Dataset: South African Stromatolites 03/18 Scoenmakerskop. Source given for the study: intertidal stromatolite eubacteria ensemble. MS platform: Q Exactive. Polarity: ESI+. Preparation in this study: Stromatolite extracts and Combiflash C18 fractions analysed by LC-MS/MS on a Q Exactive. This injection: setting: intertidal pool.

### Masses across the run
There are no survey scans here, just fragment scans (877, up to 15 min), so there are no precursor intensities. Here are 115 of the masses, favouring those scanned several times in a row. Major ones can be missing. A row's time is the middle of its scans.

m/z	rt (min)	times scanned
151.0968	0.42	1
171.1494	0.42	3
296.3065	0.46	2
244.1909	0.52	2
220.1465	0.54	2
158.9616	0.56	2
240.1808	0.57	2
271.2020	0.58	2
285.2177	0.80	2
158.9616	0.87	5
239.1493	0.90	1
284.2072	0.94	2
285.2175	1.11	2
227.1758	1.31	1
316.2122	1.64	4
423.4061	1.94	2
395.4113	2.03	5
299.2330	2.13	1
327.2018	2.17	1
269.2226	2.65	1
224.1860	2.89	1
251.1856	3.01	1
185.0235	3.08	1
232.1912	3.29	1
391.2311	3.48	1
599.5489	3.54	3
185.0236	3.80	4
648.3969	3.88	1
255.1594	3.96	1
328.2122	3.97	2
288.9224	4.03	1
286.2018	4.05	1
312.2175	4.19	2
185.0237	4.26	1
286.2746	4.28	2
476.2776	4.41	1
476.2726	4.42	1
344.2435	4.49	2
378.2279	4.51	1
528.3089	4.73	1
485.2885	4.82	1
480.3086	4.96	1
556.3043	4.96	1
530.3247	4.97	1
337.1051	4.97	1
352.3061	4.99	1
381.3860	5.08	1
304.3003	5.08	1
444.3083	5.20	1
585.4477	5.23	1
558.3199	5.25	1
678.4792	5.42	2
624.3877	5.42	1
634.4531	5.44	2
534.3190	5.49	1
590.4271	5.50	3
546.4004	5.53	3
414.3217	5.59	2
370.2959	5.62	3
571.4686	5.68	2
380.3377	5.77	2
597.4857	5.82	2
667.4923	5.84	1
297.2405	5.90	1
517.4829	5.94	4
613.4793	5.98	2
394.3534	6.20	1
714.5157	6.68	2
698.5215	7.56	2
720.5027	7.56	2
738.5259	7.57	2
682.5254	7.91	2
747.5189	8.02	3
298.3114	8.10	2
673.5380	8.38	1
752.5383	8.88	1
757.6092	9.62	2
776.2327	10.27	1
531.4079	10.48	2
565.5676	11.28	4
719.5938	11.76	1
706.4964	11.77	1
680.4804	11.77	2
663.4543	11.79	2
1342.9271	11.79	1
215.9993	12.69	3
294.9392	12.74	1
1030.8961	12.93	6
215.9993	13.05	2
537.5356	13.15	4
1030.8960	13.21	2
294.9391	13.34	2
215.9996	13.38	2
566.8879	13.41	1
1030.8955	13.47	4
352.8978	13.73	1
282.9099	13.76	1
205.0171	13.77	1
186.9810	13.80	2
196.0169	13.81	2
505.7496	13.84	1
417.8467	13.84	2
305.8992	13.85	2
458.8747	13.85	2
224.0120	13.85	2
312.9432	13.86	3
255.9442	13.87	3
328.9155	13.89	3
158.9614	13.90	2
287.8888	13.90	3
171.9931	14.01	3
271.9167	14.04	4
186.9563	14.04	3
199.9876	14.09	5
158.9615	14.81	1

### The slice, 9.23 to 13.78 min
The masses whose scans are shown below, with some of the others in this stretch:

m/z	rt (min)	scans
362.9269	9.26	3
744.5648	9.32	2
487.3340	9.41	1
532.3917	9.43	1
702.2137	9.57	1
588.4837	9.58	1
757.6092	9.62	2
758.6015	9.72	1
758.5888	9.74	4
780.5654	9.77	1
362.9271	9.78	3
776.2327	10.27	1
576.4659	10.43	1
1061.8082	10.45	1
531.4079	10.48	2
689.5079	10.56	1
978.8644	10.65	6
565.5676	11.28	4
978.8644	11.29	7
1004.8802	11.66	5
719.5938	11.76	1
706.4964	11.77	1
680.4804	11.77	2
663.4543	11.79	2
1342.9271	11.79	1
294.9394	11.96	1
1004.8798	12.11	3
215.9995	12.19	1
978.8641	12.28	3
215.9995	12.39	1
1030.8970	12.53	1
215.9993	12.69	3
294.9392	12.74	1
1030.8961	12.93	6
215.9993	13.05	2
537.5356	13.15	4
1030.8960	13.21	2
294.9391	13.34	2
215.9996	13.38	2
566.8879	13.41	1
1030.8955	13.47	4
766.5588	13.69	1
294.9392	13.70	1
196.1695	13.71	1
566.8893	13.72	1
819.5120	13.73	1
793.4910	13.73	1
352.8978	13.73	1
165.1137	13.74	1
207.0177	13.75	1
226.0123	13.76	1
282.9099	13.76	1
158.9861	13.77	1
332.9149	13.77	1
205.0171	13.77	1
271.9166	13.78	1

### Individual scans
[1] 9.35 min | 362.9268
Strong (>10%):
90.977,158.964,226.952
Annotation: Likely salt cluster ion. Estimated probability 0.80.

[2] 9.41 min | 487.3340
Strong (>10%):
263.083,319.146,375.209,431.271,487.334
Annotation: C30H48O3P+; most likely C30H47O3P as [M+H]+. No structure assigned. Estimated probability 0.98.
Possible structures for C30H47O3P [M+H]+ (probability): CCP(=O)(Oc1ccc(C(C)(C)C)cc1C(C)(C)C)Oc1ccc(C(C)(C)C)cc1C(C)(C)C (in silico) (0.08); bis(2,4-ditert-butyl-6-methylphenyl) hydrogen phosphite, Cc1cc(C(C)(C)C)cc(C(C)(C)C)c1OP(O)Oc1c(C)cc(C(C)(C)C)cc1C(C)(C)C (0.06); bis(2,4-ditert-butylphenyl) ethyl phosphite, CCOP(Oc1ccc(C(C)(C)C)cc1C(C)(C)C)Oc1ccc(C(C)(C)C)cc1C(C)(C)C (0.04); bis(2,6-ditert-butyl-4-methylphenyl) hydrogen phosphite, Cc1cc(C(C)(C)C)c(OP(O)Oc2c(C(C)(C)C)cc(C)cc2C(C)(C)C)c(C(C)(C)C)c1 (0.04); something else (0.78)
Fragment ions: 487.334: C30H48O3P+ (precursor); 431.271: C26H40O3P+ loss of C4H8; 375.209: C22H32O3P+ loss of C8H16; 319.146: C18H24O3P+ loss of C12H24; 263.083: C14H16O3P+

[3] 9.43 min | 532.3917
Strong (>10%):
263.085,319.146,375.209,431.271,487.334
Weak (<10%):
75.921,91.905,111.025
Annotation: Composition C32H55NO3P+; not identified further. Estimated probability 0.98. Likely class: Benzene and substituted derivatives.
Fragment ions: 487.334: C30H48O3P+ loss of C2H7N; 431.271: C26H40O3P+ loss of C6H15N; 375.209: C22H32O3P+ loss of C10H23N; 319.146: C18H24O3P+

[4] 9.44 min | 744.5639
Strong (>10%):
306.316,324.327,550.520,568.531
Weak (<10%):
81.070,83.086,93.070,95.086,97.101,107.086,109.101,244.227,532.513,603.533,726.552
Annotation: C41H78NO10+; most likely C41H77NO10 as [M+H]+. No structure assigned. Estimated probability 0.93.
Fragment ions: 568.531: C35H70NO4+ loss of C6H8O6; 550.520: C35H68NO3+ loss of C6H10O7; 324.327: C21H42NO+; 306.316: C21H40N+; 244.227: C14H30NO2+; 109.101: C8H13+; 95.086: C7H11+; 83.086: C6H11+; 81.070: C6H9+

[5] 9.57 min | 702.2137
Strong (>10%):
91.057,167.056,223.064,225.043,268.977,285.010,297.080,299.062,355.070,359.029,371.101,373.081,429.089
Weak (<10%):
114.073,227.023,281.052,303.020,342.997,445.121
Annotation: Likely siloxane background ion. Estimated probability 0.95.

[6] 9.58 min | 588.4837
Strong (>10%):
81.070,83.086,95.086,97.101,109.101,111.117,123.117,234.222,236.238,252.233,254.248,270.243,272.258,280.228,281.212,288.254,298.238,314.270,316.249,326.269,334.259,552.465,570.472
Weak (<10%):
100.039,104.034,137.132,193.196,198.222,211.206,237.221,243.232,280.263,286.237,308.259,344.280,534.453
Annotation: C33H66NO7+; most likely C33H65NO7 as [M+H]+. No structure assigned. Estimated probability 0.97.
Fragment ions: 570.472: C33H64NO6+ loss of H2O; 534.453: C33H60NO4+ loss of 3 H2O; 344.280: C19H38NO4+; 334.259: C17H36NO5+; 326.269: C19H36NO3+; 316.249: C17H34NO4+; 314.270: C18H36NO3+; 308.259: C19H34NO2+; 298.238: C17H32NO3+; 288.254: C16H34NO3+; 286.237: C16H32NO3+; 281.212: C17H29O3+; 280.228: C17H30NO2+; 272.258: C16H34NO2+; 270.243: C16H32NO2+; 254.248: C16H32NO+; 252.233: C16H30NO+; 243.232: C15H31O2+; 237.221: C16H29O+; 236.238: C16H30N+; 234.222: C16H28N+; 211.206: C14H27O+; 198.222: C13H28N+; 193.196: C14H25+; 137.132: C10H17+; 123.117: C9H15+; 111.117: C8H15+; 109.101: C8H13+; 104.034: C3H6NO3+; 100.039: C4H6NO2+; 97.101: C7H13+; 95.086: C7H11+; 83.086: C6H11+; 81.070: C6H9+

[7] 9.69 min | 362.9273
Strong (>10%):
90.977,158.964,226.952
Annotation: Likely salt cluster ion. Estimated probability 0.94.

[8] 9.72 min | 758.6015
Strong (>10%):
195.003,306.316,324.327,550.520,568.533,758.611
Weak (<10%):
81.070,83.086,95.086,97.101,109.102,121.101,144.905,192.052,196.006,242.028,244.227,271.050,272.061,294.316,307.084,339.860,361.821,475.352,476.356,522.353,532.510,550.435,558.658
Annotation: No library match. Formula: undetermined. Small ions: 95.086 C7H11+, 83.086 C6H11+, 81.070 C6H9+.

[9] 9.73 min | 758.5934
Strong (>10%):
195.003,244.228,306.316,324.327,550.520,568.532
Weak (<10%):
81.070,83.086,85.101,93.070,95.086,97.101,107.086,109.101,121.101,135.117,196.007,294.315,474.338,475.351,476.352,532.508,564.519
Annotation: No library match. Ranked ion formulas (unconfirmed): C46H80NO7+, score 0.72. Top candidate: [M+H]+ of C46H79NO7. Assuming C46H80NO7+: peaks explained: 568.532 C35H70NO4+, 550.520 C35H68NO3+, 532.508 C35H66NO2+, 324.327 C21H42NO+, 306.316 C21H40N+, 244.228 C14H30NO2+, 109.101 C8H13+, 95.086 C7H11+, 81.070 C6H9+.

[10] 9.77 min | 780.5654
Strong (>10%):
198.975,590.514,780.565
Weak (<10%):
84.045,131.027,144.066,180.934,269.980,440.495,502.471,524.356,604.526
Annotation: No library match. Formula: undetermined. Small ions: 144.066 C6H10NO3+, 84.045 C4H6NO+.

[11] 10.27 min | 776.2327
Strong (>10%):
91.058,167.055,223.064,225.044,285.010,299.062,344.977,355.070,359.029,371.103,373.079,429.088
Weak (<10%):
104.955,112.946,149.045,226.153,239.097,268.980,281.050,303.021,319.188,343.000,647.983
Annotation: Likely siloxane background ion. Estimated probability 0.95.

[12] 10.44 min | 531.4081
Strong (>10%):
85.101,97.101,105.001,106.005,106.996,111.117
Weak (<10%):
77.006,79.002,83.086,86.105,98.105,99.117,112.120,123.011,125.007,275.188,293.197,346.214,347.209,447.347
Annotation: C30H59O5S+; most likely C30H58O5S as [M+H]+. No structure assigned. Estimated probability 0.74.
Possible structures for C30H58O5S [M+H]+ (probability): Didodecyl 3,3'-sulphinylbispropionate, CCCCCCCCCCCCOC(=O)CC[S+]([O-])CCC(=O)OCCCCCCCCCCCC (0.27); CCCCCCCCCCCCOC(=O)CCSCCC(=O)OCCCCCCCCCCCCO (in silico) (0.06); something else (0.67)
Fragment ions: 123.011: C3H7O3S+; 111.117: C8H15+; 105.001: C3H5O2S+; 97.101: C7H13+; 85.101: C6H13+; 83.086: C6H11+; 77.006: C2H5OS+

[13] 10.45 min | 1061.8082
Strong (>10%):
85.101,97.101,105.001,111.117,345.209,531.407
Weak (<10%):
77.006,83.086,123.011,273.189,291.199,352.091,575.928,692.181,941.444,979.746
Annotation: Comes out with scan 12, and together they fit one molecule, C30H58O5S, as [M+H]+ there and [2M+H]+ here. So this ion is probably C60H117O10S2+.
Fragment ions: 345.209: C18H33O4S+; 291.199: C15H31O3S+; 273.189: C15H29O2S+; 123.011: C3H7O3S+; 111.117: C8H15+; 105.001: C3H5O2S+; 97.101: C7H13+; 85.101: C6H13+; 77.006: C2H5OS+

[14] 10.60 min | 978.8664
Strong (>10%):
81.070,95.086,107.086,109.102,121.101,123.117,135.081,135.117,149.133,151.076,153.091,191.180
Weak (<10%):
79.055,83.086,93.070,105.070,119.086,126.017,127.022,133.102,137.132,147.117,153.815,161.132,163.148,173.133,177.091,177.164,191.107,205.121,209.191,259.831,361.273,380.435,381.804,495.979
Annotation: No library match. Formula: undetermined. Small ions: 163.148 C12H19+, 153.091 C9H13O2+, 151.076 C9H11O2+, 149.133 C11H17+, 135.117 C10H15+, 135.081 C9H11O+, 123.117 C9H15+, 121.101 C9H13+, 119.086 C9H11+, 109.102 C8H13+, 107.086 C8H11+, 95.086 C7H11+, 93.070 C7H9+, 83.086 C6H11+, 81.070 C6H9+, 79.055 C6H7+.

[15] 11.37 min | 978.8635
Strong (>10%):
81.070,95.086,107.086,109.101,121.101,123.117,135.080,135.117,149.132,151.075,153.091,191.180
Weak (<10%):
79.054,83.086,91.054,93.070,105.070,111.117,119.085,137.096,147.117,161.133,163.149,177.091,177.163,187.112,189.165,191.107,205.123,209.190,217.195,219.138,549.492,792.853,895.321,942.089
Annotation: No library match. Formula: undetermined. Small ions: 153.091 C9H13O2+, 151.075 C9H11O2+, 149.132 C11H17+, 147.117 C11H15+, 135.117 C10H15+, 135.080 C9H11O+, 123.117 C9H15+, 121.101 C9H13+, 109.101 C8H13+, 107.086 C8H11+, 95.086 C7H11+, 93.070 C7H9+, 83.086 C6H11+, 81.070 C6H9+, 79.054 C6H7+.

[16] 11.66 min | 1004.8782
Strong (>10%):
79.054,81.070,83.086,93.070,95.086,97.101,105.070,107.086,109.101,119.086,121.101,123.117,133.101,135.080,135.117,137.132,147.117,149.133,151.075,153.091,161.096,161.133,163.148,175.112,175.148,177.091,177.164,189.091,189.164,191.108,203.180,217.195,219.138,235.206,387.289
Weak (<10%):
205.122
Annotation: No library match. Formula: undetermined. Small ions: 163.148 C12H19+, 161.133 C12H17+, 153.091 C9H13O2+, 151.075 C9H11O2+, 149.133 C11H17+, 147.117 C11H15+, 137.132 C10H17+, 135.117 C10H15+, 135.080 C9H11O+, 133.101 C10H13+, 123.117 C9H15+, 121.101 C9H13+, 119.086 C9H11+, 109.101 C8H13+, 107.086 C8H11+, 105.070 C8H9+, 97.101 C7H13+, 95.086 C7H11+, 93.070 C7H9+, 83.086 C6H11+, 81.070 C6H9+, 79.054 C6H7+.

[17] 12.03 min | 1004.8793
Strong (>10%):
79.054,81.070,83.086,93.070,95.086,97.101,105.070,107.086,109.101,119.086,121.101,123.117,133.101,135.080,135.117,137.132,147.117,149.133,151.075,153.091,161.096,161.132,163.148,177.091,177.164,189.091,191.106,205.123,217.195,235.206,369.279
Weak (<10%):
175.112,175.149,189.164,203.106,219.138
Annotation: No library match. Formula: undetermined. Small ions: 163.148 C12H19+, 161.132 C12H17+, 153.091 C9H13O2+, 149.133 C11H17+, 147.117 C11H15+, 137.132 C10H17+, 135.117 C10H15+, 135.080 C9H11O+, 133.101 C10H13+, 123.117 C9H15+, 121.101 C9H13+, 119.086 C9H11+, 109.101 C8H13+, 107.086 C8H11+, 105.070 C8H9+, 97.101 C7H13+, 95.086 C7H11+, 93.070 C7H9+, 83.086 C6H11+, 81.070 C6H9+, 79.054 C6H7+.

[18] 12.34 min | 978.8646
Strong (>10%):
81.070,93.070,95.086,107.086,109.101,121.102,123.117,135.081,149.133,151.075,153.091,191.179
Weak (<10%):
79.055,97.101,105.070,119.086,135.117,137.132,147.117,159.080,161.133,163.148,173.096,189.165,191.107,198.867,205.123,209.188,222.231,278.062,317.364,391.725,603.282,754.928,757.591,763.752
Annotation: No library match. Formula: undetermined. Small ions: 153.091 C9H13O2+, 149.133 C11H17+, 137.132 C10H17+, 135.117 C10H15+, 135.081 C9H11O+, 123.117 C9H15+, 121.102 C9H13+, 119.086 C9H11+, 109.101 C8H13+, 107.086 C8H11+, 105.070 C8H9+, 97.101 C7H13+, 95.086 C7H11+, 93.070 C7H9+, 81.070 C6H9+, 79.055 C6H7+.

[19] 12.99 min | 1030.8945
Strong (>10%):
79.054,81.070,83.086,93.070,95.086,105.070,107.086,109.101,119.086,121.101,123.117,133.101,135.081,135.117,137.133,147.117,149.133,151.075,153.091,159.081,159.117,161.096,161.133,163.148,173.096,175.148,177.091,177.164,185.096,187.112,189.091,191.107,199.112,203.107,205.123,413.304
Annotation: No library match. Formula: undetermined. Small ions: 163.148 C12H19+, 161.133 C12H17+, 159.117 C12H15+, 153.091 C9H13O2+, 151.075 C9H11O2+, 149.133 C11H17+, 147.117 C11H15+, 137.133 C10H17+, 135.117 C10H15+, 135.081 C9H11O+, 133.101 C10H13+, 123.117 C9H15+, 121.101 C9H13+, 119.086 C9H11+, 109.101 C8H13+, 107.086 C8H11+, 105.070 C8H9+, 95.086 C7H11+, 93.070 C7H9+, 83.086 C6H11+, 81.070 C6H9+, 79.054 C6H7+.

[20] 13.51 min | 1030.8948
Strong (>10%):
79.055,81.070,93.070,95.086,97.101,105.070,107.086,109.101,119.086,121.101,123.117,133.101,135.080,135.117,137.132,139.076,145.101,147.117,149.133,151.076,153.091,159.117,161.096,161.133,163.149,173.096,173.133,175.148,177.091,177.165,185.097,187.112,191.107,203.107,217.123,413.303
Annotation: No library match. Formula: undetermined. Small ions: 173.133 C13H17+, 173.096 C12H13O+, 163.149 C12H19+, 161.133 C12H17+, 159.117 C12H15+, 153.091 C9H13O2+, 151.076 C9H11O2+, 149.133 C11H17+, 147.117 C11H15+, 145.101 C11H13+, 139.076 C8H11O2+, 137.132 C10H17+, 135.117 C10H15+, 135.080 C9H11O+, 133.101 C10H13+, 123.117 C9H15+, 121.101 C9H13+, 119.086 C9H11+, 109.101 C8H13+, 107.086 C8H11+, 105.070 C8H9+, 97.101 C7H13+, 95.086 C7H11+, 93.070 C7H9+, 81.070 C6H9+, 79.055 C6H7+.

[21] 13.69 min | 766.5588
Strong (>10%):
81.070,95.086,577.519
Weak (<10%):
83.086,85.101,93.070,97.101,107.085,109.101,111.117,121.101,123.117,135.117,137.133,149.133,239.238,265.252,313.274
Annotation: [M+NH4]+ of PG 34:1, C40H77O10P (rule-based lipid annotation).
Fragment ions: 577.519: C37H69O4+; 109.101: C8H13+; 97.101: C7H13+; 95.086: C7H11+; 85.101: C6H13+; 83.086: C6H11+; 81.070: C6H9+

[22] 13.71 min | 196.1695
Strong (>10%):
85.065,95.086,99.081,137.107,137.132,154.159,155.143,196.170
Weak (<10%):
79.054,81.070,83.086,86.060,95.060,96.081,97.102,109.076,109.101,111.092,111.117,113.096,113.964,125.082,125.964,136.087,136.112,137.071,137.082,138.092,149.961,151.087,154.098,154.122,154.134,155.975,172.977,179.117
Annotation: Composition C12H22NO+; not identified further. Estimated probability 0.93.
Fragment ions: 196.170: C12H22NO+ (precursor); 155.143: C10H19O+ loss of C2H3N; 154.159: C10H20N+ loss of C2H2O; 138.092: C8H12NO+ loss of C4H10; 137.132: C10H17+ loss of C2H5NO; 136.112: C9H14N+ loss of C3H8O; 113.096: C7H13O+ loss of C5H9N; 111.117: C8H15+ loss of C4H7NO; 99.081: C6H11O+ loss of C6H11N; 97.102: C7H13+ loss of C5H9NO; 96.081: C6H10N+ loss of C6H12O; 95.086: C7H11+ loss of C5H11NO; 85.065: C5H9O+ loss of C7H13N; 83.086: C6H11+ loss of C6H11NO; 81.070: C6H9+ loss of C6H13NO

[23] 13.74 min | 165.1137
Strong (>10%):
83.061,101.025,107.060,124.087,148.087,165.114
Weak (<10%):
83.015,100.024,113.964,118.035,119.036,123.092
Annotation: Composition C8H13N4+; not identified further. Estimated probability 1.00.
Fragment ions: 165.114: C8H13N4+ (precursor); 148.087: C8H10N3+ loss of NH3; 124.087: C6H10N3+ loss of C2H3N; 107.060: C6H7N2+ loss of C2H6N2; 83.061: C4H7N2+ loss of C4H6N2

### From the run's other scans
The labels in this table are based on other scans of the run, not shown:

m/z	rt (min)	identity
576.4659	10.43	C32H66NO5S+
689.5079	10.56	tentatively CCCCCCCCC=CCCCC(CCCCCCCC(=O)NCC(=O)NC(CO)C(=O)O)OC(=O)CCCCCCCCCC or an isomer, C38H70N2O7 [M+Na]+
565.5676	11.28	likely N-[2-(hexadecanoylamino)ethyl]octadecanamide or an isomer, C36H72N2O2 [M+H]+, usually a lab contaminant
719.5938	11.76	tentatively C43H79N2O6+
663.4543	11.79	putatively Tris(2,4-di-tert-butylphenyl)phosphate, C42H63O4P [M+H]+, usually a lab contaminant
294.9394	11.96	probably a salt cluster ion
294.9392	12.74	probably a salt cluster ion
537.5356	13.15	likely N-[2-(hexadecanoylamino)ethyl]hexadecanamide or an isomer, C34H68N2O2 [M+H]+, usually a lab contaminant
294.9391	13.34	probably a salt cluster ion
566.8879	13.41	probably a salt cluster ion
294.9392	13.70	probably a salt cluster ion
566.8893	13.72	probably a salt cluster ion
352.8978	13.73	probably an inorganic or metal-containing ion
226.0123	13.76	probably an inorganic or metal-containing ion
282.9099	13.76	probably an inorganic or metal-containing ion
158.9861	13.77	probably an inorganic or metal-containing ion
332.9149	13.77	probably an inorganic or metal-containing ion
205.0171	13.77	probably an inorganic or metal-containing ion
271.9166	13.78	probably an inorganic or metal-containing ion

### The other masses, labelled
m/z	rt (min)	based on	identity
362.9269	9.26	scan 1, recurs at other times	probably a salt cluster ion (perhaps background, or a peak's tail)
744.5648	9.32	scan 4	probably C41H77NO10 [M+H]+
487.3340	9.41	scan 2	probably C30H47O3P [M+H]+
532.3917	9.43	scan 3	C32H55NO3P+
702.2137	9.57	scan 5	probably a siloxane background ion
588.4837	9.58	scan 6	probably C33H65NO7 [M+H]+
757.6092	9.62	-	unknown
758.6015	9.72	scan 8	unknown
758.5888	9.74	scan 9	unknown
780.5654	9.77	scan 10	unknown
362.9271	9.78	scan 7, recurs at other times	probably a salt cluster ion (perhaps background, or a peak's tail)
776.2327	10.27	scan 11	probably a siloxane background ion
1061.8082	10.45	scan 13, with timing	probably [2M+H]+ of the molecule that gives 531.4079 (C30H58O5S)
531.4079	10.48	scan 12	probably C30H58O5S [M+H]+
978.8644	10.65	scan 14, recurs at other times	unknown (perhaps background, or a peak's tail)
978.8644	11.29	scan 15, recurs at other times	unknown (perhaps background, or a peak's tail)
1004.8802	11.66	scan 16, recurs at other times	unknown (perhaps background, or a peak's tail)
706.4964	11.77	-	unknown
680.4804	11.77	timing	probably [M+NH4]+ of the molecule that gives 663.4543 (putatively Tris(2,4-di-tert-butylphenyl)phosphate), usually a lab contaminant
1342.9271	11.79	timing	probably [2M+NH4]+ of the molecule that gives 663.4543 (putatively Tris(2,4-di-tert-butylphenyl)phosphate), usually a lab contaminant
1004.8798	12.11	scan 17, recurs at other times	unknown (perhaps background, or a peak's tail)
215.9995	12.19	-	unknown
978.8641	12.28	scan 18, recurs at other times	unknown (perhaps background, or a peak's tail)
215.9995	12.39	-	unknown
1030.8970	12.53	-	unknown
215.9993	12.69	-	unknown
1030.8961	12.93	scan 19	unknown
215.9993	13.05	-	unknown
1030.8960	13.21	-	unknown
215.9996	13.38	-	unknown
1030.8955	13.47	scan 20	unknown
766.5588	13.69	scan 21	PG 34:1 or its isomer BMP, C40H77O10P [M+NH4]+
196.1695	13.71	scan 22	C12H22NO+
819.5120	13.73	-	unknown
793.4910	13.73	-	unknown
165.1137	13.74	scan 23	C8H13N4+
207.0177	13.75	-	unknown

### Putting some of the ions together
- At 10.48 min, 2 masses probably come from one molecule, C30H58O5S: 531.4079 [M+H]+ and 1061.8082 [2M+H]+.
- At 11.79 min, 3 masses probably come from one molecule, putatively Tris(2,4-di-tert-butylphenyl)phosphate (C42H63O4P), usually a lab contaminant: 663.4543 [M+H]+, 680.4804 [M+NH4]+ and 1342.9271 [2M+NH4]+.